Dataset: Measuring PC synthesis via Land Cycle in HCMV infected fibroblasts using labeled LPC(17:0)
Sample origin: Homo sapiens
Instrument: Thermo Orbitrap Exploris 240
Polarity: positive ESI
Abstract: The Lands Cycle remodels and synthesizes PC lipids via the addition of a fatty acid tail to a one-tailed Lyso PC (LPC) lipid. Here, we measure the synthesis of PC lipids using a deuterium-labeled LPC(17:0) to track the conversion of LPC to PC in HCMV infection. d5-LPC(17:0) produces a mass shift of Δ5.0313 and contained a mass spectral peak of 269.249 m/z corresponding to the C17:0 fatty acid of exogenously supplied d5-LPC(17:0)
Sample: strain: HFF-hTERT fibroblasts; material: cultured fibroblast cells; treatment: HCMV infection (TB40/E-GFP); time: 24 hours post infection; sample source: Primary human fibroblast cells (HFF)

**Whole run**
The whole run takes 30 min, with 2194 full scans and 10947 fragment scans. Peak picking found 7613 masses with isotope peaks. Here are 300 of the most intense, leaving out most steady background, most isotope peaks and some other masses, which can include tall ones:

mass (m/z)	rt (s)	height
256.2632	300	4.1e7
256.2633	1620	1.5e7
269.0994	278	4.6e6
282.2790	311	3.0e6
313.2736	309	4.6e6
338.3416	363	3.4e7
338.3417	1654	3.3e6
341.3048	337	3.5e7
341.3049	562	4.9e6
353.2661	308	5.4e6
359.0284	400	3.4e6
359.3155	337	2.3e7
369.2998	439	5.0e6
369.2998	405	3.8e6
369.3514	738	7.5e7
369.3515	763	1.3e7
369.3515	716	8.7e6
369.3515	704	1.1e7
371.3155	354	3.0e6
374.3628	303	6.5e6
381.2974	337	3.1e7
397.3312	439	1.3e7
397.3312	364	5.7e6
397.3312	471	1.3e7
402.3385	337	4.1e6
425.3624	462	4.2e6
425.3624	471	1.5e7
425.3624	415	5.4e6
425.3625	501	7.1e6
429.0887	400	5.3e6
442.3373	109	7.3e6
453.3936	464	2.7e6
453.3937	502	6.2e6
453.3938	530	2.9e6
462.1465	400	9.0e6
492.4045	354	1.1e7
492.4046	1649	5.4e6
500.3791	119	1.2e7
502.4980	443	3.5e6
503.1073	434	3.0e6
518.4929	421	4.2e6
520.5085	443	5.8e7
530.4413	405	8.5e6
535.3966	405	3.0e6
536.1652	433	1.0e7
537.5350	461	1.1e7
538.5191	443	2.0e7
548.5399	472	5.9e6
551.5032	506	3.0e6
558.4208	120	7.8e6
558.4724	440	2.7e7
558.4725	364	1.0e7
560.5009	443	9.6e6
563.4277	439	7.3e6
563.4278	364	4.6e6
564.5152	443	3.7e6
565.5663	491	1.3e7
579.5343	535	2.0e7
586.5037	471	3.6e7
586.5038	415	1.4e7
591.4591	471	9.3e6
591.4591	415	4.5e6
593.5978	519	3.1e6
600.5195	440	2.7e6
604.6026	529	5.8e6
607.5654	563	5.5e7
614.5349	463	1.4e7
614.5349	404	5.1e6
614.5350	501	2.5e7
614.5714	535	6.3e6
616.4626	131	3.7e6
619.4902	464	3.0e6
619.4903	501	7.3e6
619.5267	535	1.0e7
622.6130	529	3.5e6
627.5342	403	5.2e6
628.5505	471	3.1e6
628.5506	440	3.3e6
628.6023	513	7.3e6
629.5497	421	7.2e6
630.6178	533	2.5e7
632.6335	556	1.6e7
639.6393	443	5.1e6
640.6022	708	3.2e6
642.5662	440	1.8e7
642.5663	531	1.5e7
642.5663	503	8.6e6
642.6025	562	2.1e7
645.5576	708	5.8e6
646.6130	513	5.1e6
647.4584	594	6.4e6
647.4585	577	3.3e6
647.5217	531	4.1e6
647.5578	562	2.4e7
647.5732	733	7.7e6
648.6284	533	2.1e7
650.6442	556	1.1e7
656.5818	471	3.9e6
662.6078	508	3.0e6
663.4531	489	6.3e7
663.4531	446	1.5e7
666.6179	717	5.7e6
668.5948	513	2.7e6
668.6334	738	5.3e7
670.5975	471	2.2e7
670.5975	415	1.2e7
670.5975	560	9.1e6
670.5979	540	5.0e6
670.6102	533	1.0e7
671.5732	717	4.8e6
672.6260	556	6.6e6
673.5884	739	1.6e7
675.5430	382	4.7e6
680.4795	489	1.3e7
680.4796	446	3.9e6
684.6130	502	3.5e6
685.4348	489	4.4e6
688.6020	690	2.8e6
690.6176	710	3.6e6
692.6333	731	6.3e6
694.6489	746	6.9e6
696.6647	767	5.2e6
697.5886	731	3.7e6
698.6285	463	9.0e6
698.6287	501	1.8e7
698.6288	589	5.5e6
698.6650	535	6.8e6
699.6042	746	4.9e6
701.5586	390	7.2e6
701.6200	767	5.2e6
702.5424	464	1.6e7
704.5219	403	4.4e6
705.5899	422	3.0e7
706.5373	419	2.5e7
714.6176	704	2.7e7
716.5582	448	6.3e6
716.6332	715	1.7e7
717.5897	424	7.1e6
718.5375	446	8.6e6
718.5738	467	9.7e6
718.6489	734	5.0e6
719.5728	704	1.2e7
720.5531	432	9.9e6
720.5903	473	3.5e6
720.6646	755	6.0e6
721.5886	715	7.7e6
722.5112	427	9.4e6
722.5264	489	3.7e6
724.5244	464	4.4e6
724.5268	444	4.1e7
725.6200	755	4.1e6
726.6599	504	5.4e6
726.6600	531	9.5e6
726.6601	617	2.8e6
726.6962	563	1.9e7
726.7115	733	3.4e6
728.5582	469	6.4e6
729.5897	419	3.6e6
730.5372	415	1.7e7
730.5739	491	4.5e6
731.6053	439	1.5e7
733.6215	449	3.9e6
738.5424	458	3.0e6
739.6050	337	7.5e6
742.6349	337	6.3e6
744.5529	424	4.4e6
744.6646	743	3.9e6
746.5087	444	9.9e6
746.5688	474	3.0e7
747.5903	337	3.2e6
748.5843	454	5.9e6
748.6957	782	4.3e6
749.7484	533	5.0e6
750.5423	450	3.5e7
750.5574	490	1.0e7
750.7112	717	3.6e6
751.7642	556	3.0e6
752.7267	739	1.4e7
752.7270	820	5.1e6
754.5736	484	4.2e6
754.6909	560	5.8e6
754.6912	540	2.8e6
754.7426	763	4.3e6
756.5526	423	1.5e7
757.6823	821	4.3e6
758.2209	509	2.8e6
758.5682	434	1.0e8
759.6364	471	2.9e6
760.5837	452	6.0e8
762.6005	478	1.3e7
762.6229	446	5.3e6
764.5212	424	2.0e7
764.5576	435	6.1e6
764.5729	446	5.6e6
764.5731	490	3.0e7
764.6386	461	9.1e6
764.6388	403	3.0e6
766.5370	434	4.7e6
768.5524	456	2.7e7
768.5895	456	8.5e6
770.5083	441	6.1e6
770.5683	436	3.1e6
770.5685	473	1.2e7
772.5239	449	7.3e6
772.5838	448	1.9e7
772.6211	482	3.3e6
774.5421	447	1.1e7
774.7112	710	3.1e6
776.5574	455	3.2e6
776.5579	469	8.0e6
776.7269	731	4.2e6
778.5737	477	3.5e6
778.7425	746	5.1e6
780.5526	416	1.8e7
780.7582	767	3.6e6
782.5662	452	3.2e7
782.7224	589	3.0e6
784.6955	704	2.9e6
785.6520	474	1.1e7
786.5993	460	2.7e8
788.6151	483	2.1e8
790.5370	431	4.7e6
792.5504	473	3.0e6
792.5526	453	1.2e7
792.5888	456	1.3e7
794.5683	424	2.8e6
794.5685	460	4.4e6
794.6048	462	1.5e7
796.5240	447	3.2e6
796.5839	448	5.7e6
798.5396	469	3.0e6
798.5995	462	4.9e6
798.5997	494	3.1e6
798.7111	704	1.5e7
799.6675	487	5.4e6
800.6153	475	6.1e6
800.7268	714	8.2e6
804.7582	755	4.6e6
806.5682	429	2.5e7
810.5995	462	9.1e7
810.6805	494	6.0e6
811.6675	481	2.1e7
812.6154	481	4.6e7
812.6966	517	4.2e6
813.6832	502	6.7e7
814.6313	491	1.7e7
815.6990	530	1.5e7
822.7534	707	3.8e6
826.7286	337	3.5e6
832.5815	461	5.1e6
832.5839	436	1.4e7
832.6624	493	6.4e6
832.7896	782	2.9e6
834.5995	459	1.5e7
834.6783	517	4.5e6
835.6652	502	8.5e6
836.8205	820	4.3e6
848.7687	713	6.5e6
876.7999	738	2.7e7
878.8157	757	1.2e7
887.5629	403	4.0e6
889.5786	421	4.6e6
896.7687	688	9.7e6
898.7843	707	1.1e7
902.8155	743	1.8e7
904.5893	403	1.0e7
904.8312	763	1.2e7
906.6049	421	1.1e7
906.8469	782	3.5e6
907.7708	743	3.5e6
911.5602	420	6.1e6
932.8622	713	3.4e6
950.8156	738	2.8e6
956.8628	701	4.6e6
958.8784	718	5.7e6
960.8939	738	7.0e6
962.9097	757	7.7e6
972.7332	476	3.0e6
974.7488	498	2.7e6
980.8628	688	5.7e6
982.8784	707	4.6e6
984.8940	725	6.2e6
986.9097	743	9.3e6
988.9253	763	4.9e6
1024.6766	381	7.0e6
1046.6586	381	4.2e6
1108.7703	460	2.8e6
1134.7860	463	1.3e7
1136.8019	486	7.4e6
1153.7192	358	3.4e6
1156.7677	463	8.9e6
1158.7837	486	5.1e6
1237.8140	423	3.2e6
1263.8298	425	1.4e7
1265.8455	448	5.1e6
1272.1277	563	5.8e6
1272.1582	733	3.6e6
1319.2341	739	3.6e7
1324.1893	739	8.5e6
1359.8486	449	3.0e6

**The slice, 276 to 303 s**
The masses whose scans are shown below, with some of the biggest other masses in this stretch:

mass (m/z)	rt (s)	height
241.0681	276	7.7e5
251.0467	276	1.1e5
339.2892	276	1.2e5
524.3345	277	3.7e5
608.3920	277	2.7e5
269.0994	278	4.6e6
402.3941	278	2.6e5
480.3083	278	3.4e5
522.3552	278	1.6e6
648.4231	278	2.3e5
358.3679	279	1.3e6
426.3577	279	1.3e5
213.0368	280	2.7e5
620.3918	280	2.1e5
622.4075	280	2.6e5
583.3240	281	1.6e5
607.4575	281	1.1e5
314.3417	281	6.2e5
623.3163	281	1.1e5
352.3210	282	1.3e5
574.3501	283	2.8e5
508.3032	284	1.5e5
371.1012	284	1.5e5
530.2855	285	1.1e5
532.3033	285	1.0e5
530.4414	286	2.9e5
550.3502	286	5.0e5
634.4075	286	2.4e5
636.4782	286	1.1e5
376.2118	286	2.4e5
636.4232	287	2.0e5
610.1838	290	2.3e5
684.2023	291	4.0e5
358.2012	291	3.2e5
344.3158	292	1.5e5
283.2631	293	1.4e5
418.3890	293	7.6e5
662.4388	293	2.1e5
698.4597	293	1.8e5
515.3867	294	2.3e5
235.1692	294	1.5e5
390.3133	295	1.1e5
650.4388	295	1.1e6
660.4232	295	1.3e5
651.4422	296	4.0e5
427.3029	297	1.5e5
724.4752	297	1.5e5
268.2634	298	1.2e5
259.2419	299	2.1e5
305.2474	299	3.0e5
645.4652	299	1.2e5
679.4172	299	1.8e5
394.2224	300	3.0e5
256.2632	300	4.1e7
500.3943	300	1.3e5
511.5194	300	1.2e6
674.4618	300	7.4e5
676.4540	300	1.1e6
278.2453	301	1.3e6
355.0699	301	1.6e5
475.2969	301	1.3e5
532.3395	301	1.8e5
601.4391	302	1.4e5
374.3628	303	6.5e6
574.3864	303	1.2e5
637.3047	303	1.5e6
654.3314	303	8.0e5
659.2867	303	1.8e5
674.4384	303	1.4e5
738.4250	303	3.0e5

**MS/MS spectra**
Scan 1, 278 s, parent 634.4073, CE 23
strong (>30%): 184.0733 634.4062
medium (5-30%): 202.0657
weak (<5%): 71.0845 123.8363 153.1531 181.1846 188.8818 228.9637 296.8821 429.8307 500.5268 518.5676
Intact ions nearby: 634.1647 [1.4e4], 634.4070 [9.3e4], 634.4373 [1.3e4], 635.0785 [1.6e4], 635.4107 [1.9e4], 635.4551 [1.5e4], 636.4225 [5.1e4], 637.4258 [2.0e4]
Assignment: Assigned ions: 202.0657 C15H8N+, 184.0733 C5H15NO4P+. Likely the lipid PS 26:0 (C32H62NO10P, [M+H-H2O]+).

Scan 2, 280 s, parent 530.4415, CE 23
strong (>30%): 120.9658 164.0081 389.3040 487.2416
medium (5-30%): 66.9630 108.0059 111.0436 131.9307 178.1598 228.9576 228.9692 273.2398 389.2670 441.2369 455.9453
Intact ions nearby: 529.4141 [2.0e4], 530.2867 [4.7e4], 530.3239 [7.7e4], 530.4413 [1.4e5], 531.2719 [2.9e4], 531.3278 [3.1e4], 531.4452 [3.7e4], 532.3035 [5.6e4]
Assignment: Tentative composition C30H60NO6+. This scan alone may not settle the call. Some main peaks are unassigned, so the spectrum may be mixed.

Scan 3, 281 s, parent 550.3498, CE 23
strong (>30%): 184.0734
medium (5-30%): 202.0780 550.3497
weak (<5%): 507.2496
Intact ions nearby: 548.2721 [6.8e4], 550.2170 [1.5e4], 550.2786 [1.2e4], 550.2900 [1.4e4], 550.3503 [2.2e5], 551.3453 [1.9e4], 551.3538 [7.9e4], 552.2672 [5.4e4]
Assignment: Tentative composition C27H53NO8P+.

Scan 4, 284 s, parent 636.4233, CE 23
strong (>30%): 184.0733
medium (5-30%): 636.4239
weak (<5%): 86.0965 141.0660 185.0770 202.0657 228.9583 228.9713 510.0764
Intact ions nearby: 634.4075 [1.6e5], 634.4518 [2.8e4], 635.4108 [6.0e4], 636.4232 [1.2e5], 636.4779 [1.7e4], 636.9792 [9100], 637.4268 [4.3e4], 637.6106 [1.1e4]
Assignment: Tentative composition C32H63NO9P+.

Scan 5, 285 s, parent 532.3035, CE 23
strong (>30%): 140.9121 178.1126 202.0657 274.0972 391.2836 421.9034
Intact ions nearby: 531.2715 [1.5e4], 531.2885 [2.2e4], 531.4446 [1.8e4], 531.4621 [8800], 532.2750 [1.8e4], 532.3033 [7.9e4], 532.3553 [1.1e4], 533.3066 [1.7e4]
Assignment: Losses from the precursor: C2H8NO4P to 391.2836. Tentative composition C26H47NO8P+.

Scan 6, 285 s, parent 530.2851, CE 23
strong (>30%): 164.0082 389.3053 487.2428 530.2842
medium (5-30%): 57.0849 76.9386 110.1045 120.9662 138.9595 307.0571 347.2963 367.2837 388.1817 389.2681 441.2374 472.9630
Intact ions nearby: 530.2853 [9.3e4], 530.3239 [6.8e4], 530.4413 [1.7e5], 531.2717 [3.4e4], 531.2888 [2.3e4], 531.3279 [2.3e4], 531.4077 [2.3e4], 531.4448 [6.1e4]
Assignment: Fragments: 487.2428 C22H41NaO8P+, 441.2374 C21H39NaO6P+, 164.0082 C2H8NNaO4P+. C24H46NNaO8P+; most likely C24H46NO8P as [M+Na]+. No structure assigned. The spectrum may be mixed.

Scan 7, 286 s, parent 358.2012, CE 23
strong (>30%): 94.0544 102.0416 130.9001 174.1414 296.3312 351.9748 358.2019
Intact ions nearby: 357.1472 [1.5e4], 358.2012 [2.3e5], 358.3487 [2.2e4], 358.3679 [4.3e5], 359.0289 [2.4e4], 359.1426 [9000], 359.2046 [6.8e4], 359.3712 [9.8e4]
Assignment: Tentative composition C21H28NO4+. This scan alone may not settle the call. The spectrum may be mixed.

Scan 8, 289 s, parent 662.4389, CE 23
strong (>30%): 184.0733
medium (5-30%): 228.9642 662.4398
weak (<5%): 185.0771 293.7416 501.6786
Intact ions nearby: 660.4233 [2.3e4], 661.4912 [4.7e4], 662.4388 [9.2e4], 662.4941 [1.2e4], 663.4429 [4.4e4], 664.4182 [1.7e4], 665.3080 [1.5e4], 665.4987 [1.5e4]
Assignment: C34H65NO9P+; most likely C34H66NO10P as [M+H-H2O]+. No structure assigned. This scan alone may not settle the call.

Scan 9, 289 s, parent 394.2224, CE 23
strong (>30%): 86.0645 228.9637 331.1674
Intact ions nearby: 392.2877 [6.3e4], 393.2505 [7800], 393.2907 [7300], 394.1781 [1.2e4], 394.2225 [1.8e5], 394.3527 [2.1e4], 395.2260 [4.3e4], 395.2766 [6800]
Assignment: Tentative composition C21H32NO6+. This scan alone may not settle the call. Some main peaks are unassigned, so the spectrum may be mixed.

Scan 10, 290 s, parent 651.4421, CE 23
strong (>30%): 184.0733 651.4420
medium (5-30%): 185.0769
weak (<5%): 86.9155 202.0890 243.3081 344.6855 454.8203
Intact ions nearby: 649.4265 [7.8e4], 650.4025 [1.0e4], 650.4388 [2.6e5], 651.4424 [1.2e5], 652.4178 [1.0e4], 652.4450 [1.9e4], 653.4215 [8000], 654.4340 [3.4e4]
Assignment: Likely the lipid PS O-27:1 (C33H64NO9P, [M+H]+). What was isolated is the M+1 isotope of that ion.

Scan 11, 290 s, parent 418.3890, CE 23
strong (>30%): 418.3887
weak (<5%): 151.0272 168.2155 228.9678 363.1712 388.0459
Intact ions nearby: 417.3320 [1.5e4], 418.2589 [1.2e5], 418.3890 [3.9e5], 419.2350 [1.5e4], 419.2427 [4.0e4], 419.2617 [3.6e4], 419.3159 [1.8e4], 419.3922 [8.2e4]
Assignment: Tentative composition C24H52NO4+. This ion alone may not settle the call.

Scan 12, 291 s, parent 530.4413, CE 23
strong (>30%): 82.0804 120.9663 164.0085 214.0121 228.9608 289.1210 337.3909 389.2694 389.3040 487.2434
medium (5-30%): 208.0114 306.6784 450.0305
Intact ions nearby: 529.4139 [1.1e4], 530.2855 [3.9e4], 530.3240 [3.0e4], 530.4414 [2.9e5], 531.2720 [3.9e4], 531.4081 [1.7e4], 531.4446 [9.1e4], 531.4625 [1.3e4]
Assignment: Tentative composition C30H60NO6+. This scan alone may not settle the call. Some main peaks are unassigned, so the spectrum may be mixed.

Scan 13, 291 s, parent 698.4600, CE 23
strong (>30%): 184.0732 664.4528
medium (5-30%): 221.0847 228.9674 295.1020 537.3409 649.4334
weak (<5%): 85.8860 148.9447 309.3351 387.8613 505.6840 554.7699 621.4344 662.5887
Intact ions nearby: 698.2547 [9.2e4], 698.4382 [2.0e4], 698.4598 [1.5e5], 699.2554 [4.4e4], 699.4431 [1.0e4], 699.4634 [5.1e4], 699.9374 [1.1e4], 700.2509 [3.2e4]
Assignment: Tentative composition C34H69NO11P+. This ion alone may not settle the call.

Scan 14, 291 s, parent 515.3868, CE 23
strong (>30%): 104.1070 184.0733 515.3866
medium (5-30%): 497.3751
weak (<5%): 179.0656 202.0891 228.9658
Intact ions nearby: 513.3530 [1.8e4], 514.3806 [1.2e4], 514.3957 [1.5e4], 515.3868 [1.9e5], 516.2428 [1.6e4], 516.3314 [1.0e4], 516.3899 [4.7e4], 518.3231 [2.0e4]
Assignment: Tentative formulas, best first: C28H55N2O4S+ 0.72. If right, neutral C28H54N2O4S, [M+H]+. Under C28H55N2O4S+: peaks explained: 202.0891 C9H16NO2S+, 104.1070 C5H14NO+. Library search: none.

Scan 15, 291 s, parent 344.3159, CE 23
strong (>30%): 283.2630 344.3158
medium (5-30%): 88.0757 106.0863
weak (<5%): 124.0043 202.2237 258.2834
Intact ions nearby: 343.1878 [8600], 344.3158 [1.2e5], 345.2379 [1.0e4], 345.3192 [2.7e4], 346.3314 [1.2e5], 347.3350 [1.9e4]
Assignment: Peaks explained: 283.2630 C18H35O2+, 106.0863 C4H12NO2+. Tentatively N,N-bis(2-hydroxyethyl)hexadecanamide, CCCCCCCCCCCCCCCC(=O)N(CCO)CCO or a related isomer (C20H41NO3, [M+H]+). Likely class: Fatty Acyls.
Chance of each structure for C20H41NO3 [M+H]+:
N,N-bis(2-hydroxyethyl)hexadecanamide, CCCCCCCCCCCCCCCC(=O)N(CCO)CCO: 23%
2-(2-hydroxyethylamino)ethyl hexadecanoate, CCCCCCCCCCCCCCCC(=O)OCCNCCO (in silico): 5%
none of these: 72%

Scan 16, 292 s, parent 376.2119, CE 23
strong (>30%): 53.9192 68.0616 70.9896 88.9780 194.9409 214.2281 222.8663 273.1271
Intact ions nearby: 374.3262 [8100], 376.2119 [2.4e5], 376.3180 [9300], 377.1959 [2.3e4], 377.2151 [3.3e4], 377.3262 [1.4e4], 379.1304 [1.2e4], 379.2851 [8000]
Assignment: Tentative composition C21H30NO5+. This scan alone may not settle the call.

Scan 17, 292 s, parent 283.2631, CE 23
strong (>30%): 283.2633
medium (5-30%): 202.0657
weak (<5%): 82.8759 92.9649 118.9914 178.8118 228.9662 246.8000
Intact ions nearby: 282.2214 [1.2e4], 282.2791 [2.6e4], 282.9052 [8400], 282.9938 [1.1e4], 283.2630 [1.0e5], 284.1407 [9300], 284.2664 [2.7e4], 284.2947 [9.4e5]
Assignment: Comes out with scan 15, whose fragments include this mass, so it may be a piece broken off in the ion source. Going by this scan only: Composition C18H35O2+; not identified further. May be an in-source fragment.

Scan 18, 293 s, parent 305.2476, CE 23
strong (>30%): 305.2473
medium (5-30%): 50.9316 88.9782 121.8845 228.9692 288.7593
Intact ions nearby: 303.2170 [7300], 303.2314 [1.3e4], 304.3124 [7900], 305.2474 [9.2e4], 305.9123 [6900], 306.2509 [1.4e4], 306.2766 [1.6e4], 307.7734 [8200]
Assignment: Composition C20H33O2+; not identified further. This scan alone may not settle the call.

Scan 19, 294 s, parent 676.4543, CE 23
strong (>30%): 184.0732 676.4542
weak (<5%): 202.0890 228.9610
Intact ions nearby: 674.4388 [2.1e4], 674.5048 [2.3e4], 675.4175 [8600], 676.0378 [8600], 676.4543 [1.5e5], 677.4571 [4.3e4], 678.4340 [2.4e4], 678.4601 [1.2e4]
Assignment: Tentative composition C35H67NO9P+.

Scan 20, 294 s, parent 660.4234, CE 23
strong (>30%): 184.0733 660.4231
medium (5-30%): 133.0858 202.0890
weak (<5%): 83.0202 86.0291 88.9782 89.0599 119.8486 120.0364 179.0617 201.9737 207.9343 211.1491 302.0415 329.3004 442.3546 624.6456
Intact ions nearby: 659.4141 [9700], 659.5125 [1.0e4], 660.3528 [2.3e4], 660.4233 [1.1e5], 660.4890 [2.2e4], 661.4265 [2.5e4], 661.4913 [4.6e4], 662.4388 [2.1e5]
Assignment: Tentatively the lipid PS O-28:3 (C34H62NO9P, [M+H]+). This scan alone may not settle the call.

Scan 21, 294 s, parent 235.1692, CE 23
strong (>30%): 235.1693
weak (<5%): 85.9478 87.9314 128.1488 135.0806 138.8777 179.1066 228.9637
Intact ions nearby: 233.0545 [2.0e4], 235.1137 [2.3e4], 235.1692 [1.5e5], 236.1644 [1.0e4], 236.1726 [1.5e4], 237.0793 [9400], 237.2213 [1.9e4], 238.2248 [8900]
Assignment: Losses from the precursor: C4H8 to 179.1066. Assigned product ions: 179.1066 C11H15O2+, 135.0806 C9H11O+. Tentative composition C15H23O2+.

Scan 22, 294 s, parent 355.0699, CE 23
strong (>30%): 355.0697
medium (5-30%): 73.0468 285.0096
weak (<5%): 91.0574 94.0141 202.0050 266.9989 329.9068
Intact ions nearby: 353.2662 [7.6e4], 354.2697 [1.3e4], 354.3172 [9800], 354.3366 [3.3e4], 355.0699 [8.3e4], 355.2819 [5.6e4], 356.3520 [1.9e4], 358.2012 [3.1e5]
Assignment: Reads as siloxane background ion.

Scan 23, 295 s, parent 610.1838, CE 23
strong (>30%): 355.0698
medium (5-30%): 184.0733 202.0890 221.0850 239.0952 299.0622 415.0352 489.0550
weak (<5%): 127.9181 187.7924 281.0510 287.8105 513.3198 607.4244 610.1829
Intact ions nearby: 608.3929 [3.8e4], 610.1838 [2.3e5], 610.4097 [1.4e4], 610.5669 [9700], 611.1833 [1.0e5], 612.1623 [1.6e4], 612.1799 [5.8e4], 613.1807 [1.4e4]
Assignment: Reads as siloxane background ion.

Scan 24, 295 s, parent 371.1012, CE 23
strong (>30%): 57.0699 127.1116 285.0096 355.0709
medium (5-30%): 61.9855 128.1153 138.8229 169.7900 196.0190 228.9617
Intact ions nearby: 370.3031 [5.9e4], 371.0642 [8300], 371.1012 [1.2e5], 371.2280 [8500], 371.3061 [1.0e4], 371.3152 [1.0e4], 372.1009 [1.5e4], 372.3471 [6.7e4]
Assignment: Reads as siloxane background ion.

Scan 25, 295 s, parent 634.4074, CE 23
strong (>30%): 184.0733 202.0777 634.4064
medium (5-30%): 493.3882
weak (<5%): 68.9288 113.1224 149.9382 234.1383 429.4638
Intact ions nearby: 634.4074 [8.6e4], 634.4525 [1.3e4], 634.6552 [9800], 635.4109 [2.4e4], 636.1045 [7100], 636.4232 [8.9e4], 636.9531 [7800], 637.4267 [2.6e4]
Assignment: Losses from the precursor: C2H8NO4P to 493.3882. Peaks explained: 493.3882 C30H53O5+, 184.0733 C5H15NO4P+. Tentative composition C32H61NO9P+.

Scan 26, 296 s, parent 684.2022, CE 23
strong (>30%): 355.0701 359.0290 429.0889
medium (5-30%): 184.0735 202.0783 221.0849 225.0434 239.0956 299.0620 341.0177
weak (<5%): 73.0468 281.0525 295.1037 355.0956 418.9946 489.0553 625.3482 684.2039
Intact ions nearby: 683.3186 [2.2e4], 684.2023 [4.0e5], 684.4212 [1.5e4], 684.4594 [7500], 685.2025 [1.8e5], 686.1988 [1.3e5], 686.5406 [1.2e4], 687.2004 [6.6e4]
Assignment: Reads as siloxane background ion.

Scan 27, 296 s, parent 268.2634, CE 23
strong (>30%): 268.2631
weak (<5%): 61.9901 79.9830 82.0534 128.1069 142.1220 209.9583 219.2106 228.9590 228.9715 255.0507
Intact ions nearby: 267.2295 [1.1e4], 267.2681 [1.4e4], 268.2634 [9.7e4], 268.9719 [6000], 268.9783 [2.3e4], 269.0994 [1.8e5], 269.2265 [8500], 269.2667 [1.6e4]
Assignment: Composition C17H34NO+; not identified further. This scan alone may not settle the call.

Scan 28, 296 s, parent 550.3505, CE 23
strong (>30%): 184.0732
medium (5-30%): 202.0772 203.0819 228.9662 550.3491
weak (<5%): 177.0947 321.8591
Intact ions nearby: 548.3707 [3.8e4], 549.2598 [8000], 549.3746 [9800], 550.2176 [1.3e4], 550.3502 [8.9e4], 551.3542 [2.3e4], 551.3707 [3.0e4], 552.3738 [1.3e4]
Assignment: Tentative composition C27H53NO8P+. Likely class: Glycerophospholipids.

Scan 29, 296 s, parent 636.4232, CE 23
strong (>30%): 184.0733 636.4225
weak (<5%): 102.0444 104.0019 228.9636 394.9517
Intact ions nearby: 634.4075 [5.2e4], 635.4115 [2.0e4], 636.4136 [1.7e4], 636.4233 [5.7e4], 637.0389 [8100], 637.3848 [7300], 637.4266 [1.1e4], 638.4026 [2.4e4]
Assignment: Tentative composition C32H63NO9P+.
Chance of each structure for C32H63NO9P [M]+:
CCCCCCCCCCCCCCCC(=O)OCCC(COP(=O)(O)OCC[N+](C)(C)C)OC(=O)CCCCCC=O: 14%
CCCCCC=CCC=CCCCCCCCCCC(=O)OCC(COP(=O)(O)OCC[N+](C)(C)C)OCOCCOC: 4%
none of these: 82%

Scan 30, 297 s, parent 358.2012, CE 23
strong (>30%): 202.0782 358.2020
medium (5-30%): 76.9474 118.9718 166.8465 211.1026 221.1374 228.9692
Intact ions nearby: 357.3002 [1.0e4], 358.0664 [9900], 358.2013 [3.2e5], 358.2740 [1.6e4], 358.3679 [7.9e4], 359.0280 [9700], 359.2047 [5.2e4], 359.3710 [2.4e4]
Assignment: Tentative composition C21H28NO4+. This scan alone may not settle the call.

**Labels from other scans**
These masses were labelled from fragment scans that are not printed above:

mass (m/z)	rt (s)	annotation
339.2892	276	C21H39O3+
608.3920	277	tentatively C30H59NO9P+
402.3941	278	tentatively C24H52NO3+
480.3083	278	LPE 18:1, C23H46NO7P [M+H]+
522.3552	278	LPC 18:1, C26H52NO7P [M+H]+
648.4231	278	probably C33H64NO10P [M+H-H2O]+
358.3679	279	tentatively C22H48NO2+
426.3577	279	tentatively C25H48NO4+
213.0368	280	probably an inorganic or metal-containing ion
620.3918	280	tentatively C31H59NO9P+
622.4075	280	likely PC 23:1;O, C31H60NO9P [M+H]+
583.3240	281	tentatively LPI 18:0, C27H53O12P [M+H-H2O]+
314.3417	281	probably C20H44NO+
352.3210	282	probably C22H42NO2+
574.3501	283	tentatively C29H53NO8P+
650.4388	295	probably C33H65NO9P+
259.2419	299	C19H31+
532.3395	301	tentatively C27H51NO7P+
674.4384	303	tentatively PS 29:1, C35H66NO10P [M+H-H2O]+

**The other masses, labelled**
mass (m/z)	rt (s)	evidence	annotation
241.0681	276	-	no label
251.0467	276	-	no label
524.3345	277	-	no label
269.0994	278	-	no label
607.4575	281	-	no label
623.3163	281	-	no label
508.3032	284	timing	probably [M+H]+ of the molecule that gives 530.2855 (C24H46NO8P)
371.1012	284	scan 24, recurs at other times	probably a siloxane background ion (perhaps background, or a peak's tail)
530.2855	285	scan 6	probably C24H46NO8P [M+Na]+ (the spectrum may be mixed)
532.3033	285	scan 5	tentatively C26H47NO8P+
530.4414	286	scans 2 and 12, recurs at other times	tentatively C30H60NO6+ (the spectrum may be mixed) (perhaps background, or a peak's tail)
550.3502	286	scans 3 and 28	tentatively C27H53NO8P+
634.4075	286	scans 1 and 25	likely PS 26:0, C32H62NO10P [M+H-H2O]+
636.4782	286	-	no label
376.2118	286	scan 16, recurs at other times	tentatively C21H30NO5+ (perhaps background, or a peak's tail)
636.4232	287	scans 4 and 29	tentatively C32H63NO9P+
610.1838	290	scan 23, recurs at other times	probably a siloxane background ion (perhaps background, or a peak's tail)
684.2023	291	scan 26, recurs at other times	probably a siloxane background ion (perhaps background, or a peak's tail)
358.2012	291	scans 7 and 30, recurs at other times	tentatively C21H28NO4+ (the spectrum may be mixed) (perhaps background, or a peak's tail)
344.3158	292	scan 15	tentatively N,N-bis(2-hydroxyethyl)hexadecanamide or an isomer, C20H41NO3 [M+H]+, usually a lab contaminant
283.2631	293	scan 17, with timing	C18H35O2+, probably an in-source fragment of the molecule that gives 344.3158 (tentatively N,N-bis(2-hydroxyethyl)hexadecanamide or an isomer), usually a lab contaminant
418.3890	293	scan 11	tentatively C24H52NO4+
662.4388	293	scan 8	probably C34H66NO10P [M+H-H2O]+
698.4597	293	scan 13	tentatively C34H69NO11P+
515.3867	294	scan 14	no label
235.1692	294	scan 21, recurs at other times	tentatively C15H23O2+ (perhaps background, or a peak's tail)
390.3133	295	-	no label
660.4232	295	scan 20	tentatively PS O-28:3, C34H62NO9P [M+H]+
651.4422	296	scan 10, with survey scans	probably an isotope peak of 650.4388
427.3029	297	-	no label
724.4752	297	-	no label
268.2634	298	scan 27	probably C17H34NO+
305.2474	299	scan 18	probably C20H33O2+
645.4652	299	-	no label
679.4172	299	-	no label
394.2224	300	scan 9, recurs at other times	tentatively C21H32NO6+ (the spectrum may be mixed) (perhaps background, or a peak's tail)
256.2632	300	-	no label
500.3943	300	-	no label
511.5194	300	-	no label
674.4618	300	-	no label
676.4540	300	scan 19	tentatively C35H67NO9P+
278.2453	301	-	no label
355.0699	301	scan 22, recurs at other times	probably a siloxane background ion (perhaps background, or a peak's tail)
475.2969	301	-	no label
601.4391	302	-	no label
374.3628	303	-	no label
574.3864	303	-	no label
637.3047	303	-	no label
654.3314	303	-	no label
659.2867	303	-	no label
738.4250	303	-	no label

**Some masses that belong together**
- At 285 s, 2 masses probably come from one molecule, C24H46NO8P: 530.2855 [M+Na]+ and 508.3032 [M+H]+.
- At 292 s, 2 masses probably come from one molecule, tentatively N,N-bis(2-hydroxyethyl)hexadecanamide or an isomer (C20H41NO3), usually a lab contaminant: 344.3158 [M+H]+ and 283.2631 fragment.